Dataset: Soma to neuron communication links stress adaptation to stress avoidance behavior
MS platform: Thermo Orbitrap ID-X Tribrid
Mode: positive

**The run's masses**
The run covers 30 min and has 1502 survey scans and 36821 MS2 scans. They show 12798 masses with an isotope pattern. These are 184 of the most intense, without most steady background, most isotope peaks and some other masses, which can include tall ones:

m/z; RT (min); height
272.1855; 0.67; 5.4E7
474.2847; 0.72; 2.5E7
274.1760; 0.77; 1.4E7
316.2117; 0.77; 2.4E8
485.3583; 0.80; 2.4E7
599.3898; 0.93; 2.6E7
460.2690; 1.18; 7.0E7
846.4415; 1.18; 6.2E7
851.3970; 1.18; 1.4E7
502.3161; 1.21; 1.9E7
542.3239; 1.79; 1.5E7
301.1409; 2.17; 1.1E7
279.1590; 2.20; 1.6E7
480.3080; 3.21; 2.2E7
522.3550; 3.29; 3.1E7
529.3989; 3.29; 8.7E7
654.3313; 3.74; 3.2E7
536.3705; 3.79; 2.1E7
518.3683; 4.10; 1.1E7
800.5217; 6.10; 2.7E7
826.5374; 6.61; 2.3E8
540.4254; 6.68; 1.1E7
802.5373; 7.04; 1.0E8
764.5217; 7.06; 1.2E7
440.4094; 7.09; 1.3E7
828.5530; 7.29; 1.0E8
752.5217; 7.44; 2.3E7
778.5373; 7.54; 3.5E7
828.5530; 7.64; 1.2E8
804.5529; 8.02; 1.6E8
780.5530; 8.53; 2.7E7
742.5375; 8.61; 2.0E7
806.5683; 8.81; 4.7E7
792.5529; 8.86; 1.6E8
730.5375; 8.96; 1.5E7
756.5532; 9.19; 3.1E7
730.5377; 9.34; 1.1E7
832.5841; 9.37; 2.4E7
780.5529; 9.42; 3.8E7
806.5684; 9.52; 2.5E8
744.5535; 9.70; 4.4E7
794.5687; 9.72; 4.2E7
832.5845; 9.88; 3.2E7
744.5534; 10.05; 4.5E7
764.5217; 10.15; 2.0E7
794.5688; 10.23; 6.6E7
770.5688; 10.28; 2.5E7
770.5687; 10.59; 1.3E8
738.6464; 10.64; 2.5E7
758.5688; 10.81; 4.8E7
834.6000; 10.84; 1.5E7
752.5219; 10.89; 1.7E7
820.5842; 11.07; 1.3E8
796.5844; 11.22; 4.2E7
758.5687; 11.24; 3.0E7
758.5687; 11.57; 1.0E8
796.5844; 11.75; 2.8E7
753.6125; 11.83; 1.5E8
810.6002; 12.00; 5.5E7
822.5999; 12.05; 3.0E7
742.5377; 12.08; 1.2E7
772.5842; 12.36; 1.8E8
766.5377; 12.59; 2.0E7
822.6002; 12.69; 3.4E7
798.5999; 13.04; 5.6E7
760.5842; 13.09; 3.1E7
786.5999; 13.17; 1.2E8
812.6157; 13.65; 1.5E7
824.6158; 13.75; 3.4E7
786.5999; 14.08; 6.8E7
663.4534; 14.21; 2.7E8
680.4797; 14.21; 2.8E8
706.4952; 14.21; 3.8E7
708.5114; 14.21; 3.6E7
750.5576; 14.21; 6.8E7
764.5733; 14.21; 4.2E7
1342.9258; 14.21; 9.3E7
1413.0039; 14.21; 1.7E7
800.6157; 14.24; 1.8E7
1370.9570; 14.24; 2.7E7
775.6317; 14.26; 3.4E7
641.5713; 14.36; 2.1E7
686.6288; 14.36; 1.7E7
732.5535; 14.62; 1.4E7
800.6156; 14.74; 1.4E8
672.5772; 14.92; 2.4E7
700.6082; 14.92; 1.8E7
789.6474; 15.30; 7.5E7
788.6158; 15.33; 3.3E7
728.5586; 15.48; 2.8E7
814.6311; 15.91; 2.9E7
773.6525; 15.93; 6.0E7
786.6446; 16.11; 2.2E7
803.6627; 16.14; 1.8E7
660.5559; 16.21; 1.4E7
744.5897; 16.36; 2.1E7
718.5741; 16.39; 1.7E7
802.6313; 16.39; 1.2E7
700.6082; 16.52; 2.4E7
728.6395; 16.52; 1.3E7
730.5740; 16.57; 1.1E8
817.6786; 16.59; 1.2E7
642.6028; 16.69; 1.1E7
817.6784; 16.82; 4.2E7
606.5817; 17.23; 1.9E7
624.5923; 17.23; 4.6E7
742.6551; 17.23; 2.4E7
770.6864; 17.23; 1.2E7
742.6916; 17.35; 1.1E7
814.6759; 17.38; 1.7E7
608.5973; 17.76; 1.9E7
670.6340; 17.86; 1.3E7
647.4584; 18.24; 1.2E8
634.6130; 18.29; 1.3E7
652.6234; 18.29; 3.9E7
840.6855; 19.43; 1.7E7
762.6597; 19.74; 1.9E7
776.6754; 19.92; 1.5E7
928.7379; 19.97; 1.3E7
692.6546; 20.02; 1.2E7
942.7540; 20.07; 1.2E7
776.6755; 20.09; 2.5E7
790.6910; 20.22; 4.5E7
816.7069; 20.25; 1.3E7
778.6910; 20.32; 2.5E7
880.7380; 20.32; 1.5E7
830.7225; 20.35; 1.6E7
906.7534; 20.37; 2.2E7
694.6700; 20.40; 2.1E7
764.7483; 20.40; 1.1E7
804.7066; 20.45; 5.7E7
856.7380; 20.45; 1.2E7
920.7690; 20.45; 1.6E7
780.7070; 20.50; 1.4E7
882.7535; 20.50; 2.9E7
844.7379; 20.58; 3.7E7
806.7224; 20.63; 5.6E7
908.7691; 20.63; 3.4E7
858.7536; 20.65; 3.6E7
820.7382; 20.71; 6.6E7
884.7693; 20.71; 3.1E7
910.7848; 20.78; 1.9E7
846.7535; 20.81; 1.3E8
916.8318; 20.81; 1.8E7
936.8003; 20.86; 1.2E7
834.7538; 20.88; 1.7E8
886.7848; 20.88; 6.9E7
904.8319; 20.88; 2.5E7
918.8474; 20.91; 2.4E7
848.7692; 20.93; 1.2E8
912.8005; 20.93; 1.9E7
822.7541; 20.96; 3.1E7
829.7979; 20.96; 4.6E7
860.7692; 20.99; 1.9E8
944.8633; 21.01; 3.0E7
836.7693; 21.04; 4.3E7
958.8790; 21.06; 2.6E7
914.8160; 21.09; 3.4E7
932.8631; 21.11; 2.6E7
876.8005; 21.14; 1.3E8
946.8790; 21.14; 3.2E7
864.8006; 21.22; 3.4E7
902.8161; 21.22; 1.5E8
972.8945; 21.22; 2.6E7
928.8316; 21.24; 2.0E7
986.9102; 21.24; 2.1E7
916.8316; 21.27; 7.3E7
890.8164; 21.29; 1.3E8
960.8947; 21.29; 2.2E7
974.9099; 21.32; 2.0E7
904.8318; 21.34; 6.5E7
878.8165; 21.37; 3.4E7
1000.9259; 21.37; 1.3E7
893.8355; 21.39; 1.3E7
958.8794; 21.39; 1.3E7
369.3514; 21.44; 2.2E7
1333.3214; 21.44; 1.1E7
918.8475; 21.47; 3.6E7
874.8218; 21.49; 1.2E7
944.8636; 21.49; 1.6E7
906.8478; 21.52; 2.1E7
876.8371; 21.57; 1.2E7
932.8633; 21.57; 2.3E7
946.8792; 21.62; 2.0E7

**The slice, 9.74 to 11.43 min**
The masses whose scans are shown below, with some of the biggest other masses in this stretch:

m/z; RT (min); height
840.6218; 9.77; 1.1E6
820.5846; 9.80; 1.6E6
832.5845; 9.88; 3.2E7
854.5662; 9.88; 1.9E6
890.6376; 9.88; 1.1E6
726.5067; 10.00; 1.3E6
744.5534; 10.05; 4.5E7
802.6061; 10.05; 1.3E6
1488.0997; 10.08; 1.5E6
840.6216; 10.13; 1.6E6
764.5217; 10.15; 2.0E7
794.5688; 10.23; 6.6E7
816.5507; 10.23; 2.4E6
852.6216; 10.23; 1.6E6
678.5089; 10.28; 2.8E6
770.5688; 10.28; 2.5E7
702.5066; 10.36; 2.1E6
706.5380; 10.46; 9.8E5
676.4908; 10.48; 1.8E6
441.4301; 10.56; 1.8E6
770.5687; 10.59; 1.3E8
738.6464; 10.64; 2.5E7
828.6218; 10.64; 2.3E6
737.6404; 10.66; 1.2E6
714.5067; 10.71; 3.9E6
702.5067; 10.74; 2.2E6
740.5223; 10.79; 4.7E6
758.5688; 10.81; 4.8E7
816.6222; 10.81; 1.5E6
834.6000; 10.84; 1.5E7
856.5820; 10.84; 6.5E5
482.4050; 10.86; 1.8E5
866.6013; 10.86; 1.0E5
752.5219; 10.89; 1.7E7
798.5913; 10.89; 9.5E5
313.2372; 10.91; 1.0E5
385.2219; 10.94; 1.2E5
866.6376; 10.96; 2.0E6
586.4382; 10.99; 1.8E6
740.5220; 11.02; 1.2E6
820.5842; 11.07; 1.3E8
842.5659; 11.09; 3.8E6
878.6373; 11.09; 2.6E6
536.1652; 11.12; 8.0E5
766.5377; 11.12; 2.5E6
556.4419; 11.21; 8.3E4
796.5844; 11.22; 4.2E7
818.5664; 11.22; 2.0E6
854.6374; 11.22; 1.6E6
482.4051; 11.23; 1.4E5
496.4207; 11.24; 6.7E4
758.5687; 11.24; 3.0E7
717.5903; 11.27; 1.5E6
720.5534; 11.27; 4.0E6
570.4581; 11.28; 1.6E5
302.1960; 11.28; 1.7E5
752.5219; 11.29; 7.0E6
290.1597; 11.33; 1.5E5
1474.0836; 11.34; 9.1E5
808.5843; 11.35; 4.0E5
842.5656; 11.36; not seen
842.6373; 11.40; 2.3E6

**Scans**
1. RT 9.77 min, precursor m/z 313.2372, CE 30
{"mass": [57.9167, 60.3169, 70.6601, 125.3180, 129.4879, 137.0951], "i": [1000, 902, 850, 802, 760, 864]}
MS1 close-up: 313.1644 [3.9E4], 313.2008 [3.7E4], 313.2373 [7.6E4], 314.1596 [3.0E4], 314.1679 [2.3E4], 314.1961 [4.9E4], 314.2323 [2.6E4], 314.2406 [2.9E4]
Ion formula probably C18H33O4+. A better scan would help confirm this. Much of the strong signal is not assigned to this ion.

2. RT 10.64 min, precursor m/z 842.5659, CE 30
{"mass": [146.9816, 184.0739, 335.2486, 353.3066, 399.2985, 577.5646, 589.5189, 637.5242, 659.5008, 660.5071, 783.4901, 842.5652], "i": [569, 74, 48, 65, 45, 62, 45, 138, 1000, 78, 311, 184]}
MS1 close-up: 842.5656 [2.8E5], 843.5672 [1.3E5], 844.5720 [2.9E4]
Likely formula C47H82NO8P ([M+Na]+, ion C47H82NNaO8P+).
Assigned peaks: 146.9816: C2H5NaO4P+; 399.2985: C21H45NaO3P+; 589.5189: C38H69O4+; 783.4901: C44H73NaO8P+ loss of C3H9N; 842.5652: C47H82NNaO8P+ precursor

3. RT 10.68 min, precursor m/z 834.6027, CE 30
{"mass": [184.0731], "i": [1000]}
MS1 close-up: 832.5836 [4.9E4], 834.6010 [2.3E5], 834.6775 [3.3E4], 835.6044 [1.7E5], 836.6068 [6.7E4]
Lipid PC 40:6 (C48H84NO8P, [M+H]+); chains and positions are not fixed.
Assigned peaks: 184.0731: C5H15NO4P+

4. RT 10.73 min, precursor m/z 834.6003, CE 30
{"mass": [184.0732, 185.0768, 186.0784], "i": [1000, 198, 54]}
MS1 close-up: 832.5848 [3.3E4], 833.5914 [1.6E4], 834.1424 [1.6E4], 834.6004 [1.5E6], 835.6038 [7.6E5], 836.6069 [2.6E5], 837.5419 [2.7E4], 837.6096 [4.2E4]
Lipid PC 40:6 (C48H84NO8P, [M+H]+); chains and positions are not fixed.
Assigned peaks: 184.0732: C5H15NO4P+

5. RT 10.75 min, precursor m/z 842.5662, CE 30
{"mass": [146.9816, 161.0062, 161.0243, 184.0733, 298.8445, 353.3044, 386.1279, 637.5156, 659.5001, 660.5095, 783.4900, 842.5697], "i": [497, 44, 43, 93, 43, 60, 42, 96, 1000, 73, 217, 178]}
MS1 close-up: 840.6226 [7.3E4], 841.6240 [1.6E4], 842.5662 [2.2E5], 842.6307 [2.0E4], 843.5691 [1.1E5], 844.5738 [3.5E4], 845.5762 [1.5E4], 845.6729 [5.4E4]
Likely formula C47H82NO8P ([M+Na]+, ion C47H82NNaO8P+).
Assigned peaks: 146.9816: C2H5NaO4P+; 353.3044: C22H41O3+; 783.4900: C44H73NaO8P+ loss of C3H9N; 842.5697: C47H82NNaO8P+ precursor

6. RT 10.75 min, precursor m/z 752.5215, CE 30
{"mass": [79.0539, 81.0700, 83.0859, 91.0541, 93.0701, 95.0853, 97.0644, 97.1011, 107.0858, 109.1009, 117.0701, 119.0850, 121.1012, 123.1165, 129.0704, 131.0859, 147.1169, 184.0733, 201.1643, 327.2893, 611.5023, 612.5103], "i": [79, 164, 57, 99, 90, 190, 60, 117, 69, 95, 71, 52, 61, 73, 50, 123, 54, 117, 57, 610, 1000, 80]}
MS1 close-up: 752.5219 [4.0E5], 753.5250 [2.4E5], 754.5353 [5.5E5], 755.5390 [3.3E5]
Ion formula C42H75NO8P+; adduct and structure open. Likely class: Glycerophospholipids.
Assigned peaks: 79.0539: C6H7+; 81.0700: C6H9+; 83.0859: C6H11+; 91.0541: C7H7+; 93.0701: C7H9+; 95.0853: C7H11+; 97.0644: C6H9O+; 97.1011: C7H13+; 107.0858: C8H11+; 109.1009: C8H13+; 117.0701: C9H9+; 119.0850: C9H11+; 121.1012: C9H13+; 123.1165: C9H15+; 129.0704: C10H9+; 131.0859: C10H11+; 147.1169: C11H15+; 184.0733: C5H15NO4P+; 201.1643: C15H21+; 327.2893: C20H39O3+; 611.5023: C40H67O4+; 612.5103: C36H71NO4P+

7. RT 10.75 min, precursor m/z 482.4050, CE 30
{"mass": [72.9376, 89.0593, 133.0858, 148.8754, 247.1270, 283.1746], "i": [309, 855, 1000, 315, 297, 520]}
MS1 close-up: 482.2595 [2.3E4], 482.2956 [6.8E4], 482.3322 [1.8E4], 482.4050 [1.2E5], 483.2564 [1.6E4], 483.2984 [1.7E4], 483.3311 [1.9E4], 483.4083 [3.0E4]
Likely formula C25H52O7 ([M+NH4]+, ion C25H56NO7+).
Assigned peaks: 283.1746: C12H27O7+

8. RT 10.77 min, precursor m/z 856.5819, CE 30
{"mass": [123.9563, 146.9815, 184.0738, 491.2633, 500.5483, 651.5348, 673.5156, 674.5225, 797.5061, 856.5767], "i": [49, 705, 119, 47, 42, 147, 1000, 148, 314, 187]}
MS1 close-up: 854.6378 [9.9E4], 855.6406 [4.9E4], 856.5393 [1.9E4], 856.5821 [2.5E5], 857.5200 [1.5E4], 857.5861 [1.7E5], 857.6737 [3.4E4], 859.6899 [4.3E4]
Comes out with scan 3, and the two masses fit one molecule, C48H84NO8P, as [M+H]+ there and [M+Na]+ here. The ion is then C48H84NNaO8P+.
Assigned peaks: 146.9815: C2H5NaO4P+; 651.5348: C43H71O4+; 674.5225: C39H74NNaO4P+; 797.5061: C45H75NaO8P+ loss of C3H9N; 856.5767: C48H84NNaO8P+ precursor

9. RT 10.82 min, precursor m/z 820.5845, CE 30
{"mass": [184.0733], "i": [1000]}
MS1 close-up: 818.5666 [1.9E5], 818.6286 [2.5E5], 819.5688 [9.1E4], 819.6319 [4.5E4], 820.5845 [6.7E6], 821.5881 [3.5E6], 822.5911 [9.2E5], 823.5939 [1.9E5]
Comes out with scan 2, and together they fit one molecule, C47H82NO8P, as [M+Na]+ there and [M+H]+ here. So this ion is probably C47H83NO8P+.
Assigned peaks: 184.0733: C5H15NO4P+

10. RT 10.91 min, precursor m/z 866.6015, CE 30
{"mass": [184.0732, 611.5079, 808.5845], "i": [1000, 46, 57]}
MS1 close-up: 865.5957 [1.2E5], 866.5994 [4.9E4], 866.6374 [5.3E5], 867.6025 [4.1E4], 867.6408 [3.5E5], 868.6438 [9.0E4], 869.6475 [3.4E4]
Ion formula probably C47H90KNO8P+. The spectrum may be mixed.

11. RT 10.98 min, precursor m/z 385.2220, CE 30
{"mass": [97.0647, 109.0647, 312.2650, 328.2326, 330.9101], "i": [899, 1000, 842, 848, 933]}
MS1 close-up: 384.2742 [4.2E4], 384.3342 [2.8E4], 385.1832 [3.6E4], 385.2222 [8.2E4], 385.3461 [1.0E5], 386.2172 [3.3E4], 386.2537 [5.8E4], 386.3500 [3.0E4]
Ion formula probably C20H33O7+. This ion alone may not settle the call. The spectrum may be mixed.

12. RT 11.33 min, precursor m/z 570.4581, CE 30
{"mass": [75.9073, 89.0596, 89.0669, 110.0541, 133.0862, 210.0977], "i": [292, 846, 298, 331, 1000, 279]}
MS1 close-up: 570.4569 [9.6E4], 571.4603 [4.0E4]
Ion formula C29H64NO9+; adduct and structure open. A better scan would help confirm this.
Assigned peaks: 89.0596: C4H9O2+; 133.0862: C6H13O3+; 210.0977: C7H16NO6+

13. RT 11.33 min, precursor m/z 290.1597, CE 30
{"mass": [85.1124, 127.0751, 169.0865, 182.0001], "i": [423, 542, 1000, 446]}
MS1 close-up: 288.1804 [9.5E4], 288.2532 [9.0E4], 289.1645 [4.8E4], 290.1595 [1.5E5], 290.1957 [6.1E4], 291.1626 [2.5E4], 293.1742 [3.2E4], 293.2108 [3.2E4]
Likely formula C13H20O6 ([M+NH4]+, ion C13H24NO6+). A better scan would help confirm this.
Assigned peaks: 127.0751: C7H11O2+; 169.0865: C9H13O3+

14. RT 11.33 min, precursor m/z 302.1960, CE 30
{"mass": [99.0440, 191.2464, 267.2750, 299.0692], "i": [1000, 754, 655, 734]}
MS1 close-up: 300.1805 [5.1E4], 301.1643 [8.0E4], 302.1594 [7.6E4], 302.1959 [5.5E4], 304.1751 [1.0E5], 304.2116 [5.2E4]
Ion formula C15H28NO5+; adduct and structure open. Much of the strong signal is not assigned to this ion. The spectrum may be mixed.

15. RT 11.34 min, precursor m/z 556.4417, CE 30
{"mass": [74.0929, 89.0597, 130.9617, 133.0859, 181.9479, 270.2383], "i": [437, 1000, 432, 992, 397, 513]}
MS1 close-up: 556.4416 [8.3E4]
Likely formula C28H58O9 ([M+NH4]+, ion C28H62NO9+). A better scan would help confirm this.
Candidates for C28H58O9 [M+NH4]+, with the chance of each: Octaethylene glycol monododecyl ether, CCCCCCCCCCCCOCCOCCOCCOCCOCCOCCOCCOCCO, p=0.40; CCCCCCCOCCOCCOCCOCCOCCOCCOCCOCCOCCCCC, p=0.08; CCCCCCOCCOCCOCCOCCOCCOCCOCCOCCOCCCCCC, p=0.03; not listed, p=0.49
Assigned peaks: 89.0597: C4H9O2+; 133.0859: C6H13O3+

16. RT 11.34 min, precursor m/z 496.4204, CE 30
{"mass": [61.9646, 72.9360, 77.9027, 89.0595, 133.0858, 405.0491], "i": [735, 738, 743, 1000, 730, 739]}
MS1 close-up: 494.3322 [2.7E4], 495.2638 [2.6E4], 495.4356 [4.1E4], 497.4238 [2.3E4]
Ion formula probably C26H58NO7+. Much of the strong signal is not assigned to this ion.

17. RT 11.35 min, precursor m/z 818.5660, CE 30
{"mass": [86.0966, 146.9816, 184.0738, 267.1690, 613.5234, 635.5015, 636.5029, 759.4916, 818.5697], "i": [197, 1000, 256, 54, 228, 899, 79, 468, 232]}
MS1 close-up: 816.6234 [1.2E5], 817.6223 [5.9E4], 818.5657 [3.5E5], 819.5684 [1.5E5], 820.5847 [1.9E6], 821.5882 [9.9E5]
Ion formula probably C45H82NNaO8P+. Likely class: Glycerophospholipids.
Assigned peaks: 86.0966: C5H12N+; 146.9816: C2H5NaO4P+; 759.4916: C42H73NaO8P+ loss of C3H9N; 818.5697: C45H82NNaO8P+ precursor

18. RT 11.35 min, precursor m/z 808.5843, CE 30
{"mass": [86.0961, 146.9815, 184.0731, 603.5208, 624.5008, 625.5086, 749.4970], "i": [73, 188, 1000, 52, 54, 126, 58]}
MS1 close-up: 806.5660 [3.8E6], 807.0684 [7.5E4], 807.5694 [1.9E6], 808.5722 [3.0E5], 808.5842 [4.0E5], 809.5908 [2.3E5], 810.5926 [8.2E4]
A weak lead: PC 38:5, C46H82NO8P, [M+H]+.
Assigned peaks: 86.0961: C5H12N+; 184.0731: C5H15NO4P+

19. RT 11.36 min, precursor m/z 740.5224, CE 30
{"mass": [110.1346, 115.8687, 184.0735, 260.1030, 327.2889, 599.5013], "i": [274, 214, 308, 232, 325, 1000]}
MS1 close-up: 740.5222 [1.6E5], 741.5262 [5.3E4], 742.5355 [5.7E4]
Ion formula probably C41H75NO8P+.
Assigned peaks: 184.0735: C5H15NO4P+; 260.1030: C15H16O4+•; 327.2889: C20H39O3+; 599.5013: C39H67O4+

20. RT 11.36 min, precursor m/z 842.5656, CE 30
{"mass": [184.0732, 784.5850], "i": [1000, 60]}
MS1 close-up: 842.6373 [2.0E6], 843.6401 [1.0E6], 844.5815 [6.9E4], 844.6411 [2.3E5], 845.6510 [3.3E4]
Ion formula probably C47H82NNaO8P+. Likely class: Glycerophospholipids.

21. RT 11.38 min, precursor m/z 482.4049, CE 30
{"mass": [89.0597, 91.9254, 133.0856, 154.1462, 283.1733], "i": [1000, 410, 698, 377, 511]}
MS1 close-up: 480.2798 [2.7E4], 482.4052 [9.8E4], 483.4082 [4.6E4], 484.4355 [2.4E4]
Likely formula C25H52O7 ([M+NH4]+, ion C25H56NO7+). A better scan would help confirm this.

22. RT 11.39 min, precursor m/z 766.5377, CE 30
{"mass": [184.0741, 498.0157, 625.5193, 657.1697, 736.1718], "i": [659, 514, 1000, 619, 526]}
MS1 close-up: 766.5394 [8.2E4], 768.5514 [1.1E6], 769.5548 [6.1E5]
Ion formula C43H77NO8P+; adduct and structure open. Much of the strong signal is not assigned to this ion.

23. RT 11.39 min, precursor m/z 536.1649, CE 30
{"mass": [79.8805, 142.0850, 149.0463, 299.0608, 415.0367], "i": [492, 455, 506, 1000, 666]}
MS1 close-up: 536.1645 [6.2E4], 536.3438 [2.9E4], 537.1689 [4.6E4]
Reads as siloxane background ion. A better scan would help confirm this.

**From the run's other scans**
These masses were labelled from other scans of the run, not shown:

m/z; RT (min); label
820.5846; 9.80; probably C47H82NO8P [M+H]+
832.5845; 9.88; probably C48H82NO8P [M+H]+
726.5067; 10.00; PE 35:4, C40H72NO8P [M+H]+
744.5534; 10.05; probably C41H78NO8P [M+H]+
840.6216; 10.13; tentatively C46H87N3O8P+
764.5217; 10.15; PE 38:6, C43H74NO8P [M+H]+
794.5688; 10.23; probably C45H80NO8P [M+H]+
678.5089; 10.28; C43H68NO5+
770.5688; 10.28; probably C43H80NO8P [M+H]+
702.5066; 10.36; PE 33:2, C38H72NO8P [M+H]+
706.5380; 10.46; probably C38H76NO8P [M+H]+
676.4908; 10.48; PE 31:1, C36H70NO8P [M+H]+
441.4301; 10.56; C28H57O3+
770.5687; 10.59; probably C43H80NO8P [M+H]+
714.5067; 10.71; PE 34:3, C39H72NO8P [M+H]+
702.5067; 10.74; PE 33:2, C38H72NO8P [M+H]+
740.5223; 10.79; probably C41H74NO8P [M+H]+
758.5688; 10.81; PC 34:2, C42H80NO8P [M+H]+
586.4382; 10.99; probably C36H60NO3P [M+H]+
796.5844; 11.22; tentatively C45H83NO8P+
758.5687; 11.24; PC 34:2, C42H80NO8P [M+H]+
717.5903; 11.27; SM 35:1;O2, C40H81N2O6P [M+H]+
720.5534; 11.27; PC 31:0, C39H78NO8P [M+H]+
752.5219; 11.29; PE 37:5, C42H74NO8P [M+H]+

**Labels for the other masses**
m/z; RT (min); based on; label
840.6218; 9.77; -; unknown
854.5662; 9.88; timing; probably [M+Na]+ of the molecule that gives 832.5845 (C48H82NO8P)
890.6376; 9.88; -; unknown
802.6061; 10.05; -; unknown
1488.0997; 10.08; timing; probably [2M+H]+ of the molecule that gives 744.5534 (C41H78NO8P)
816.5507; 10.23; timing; probably [M+Na]+ of the molecule that gives 794.5688 (C45H80NO8P)
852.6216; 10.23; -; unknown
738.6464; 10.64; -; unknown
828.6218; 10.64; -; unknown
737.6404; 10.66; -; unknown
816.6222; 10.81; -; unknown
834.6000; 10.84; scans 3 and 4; PC 40:6, C48H84NO8P [M+H]+
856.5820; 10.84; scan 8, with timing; probably [M+Na]+ of the molecule that gives 834.6000 (PC 40:6)
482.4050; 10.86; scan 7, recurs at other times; probably C25H52O7 [M+NH4]+ (perhaps background, or a peak's tail)
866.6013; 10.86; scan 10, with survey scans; probably an isotope peak of 865.5964, and not the ion that its scan alone suggests
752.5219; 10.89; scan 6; C42H75NO8P+
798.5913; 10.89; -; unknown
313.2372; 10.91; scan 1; tentatively C18H33O4+ (the spectrum may be mixed)
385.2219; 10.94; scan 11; tentatively C20H33O7+ (the spectrum may be mixed)
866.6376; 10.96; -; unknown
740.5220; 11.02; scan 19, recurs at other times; tentatively C41H75NO8P+ (perhaps background, or a peak's tail)
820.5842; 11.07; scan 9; probably C47H82NO8P [M+H]+
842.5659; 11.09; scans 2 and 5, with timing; probably [M+Na]+ of the molecule that gives 820.5842 (C47H82NO8P)
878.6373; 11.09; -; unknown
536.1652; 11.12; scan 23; probably a siloxane background ion
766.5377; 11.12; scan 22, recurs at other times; probably C43H77NO8P+ (the spectrum may be mixed) (perhaps background, or a peak's tail)
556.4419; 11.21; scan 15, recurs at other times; probably C28H58O9 [M+NH4]+ (perhaps background, or a peak's tail)
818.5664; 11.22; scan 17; tentatively C45H82NNaO8P+
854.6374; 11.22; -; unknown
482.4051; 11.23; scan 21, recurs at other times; probably C25H52O7 [M+NH4]+ (perhaps background, or a peak's tail)
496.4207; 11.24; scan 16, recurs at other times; tentatively C26H58NO7+ (the spectrum may be mixed) (perhaps background, or a peak's tail)
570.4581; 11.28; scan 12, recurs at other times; probably C29H64NO9+ (perhaps background, or a peak's tail)
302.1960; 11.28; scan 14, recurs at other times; probably C15H28NO5+ (the spectrum may be mixed) (perhaps background, or a peak's tail)
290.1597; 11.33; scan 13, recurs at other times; probably C13H20O6 [M+NH4]+ (perhaps background, or a peak's tail)
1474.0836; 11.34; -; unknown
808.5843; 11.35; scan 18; tentatively PC 38:5, C46H82NO8P [M+H]+
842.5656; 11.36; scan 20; tentatively C47H82NNaO8P+ (not in the survey scan, so doubtful)
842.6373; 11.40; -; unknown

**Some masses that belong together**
- At 9.88 min, 2 masses probably come from one molecule, C48H82NO8P: 832.5845 [M+H]+ and 854.5662 [M+Na]+.
- At 10.05 min, 2 masses probably come from one molecule, C41H78NO8P: 744.5534 [M+H]+ and 1488.0997 [2M+H]+.
- At 10.23 min, 2 masses probably come from one molecule, C45H80NO8P: 794.5688 [M+H]+ and 816.5507 [M+Na]+.
- At 10.84 min, 2 masses probably come from one molecule, PC 40:6 (C48H84NO8P): 834.6000 [M+H]+ and 856.5820 [M+Na]+.
- At 11.07 min, 2 masses probably come from one molecule, C47H82NO8P: 820.5842 [M+H]+ and 842.5659 [M+Na]+.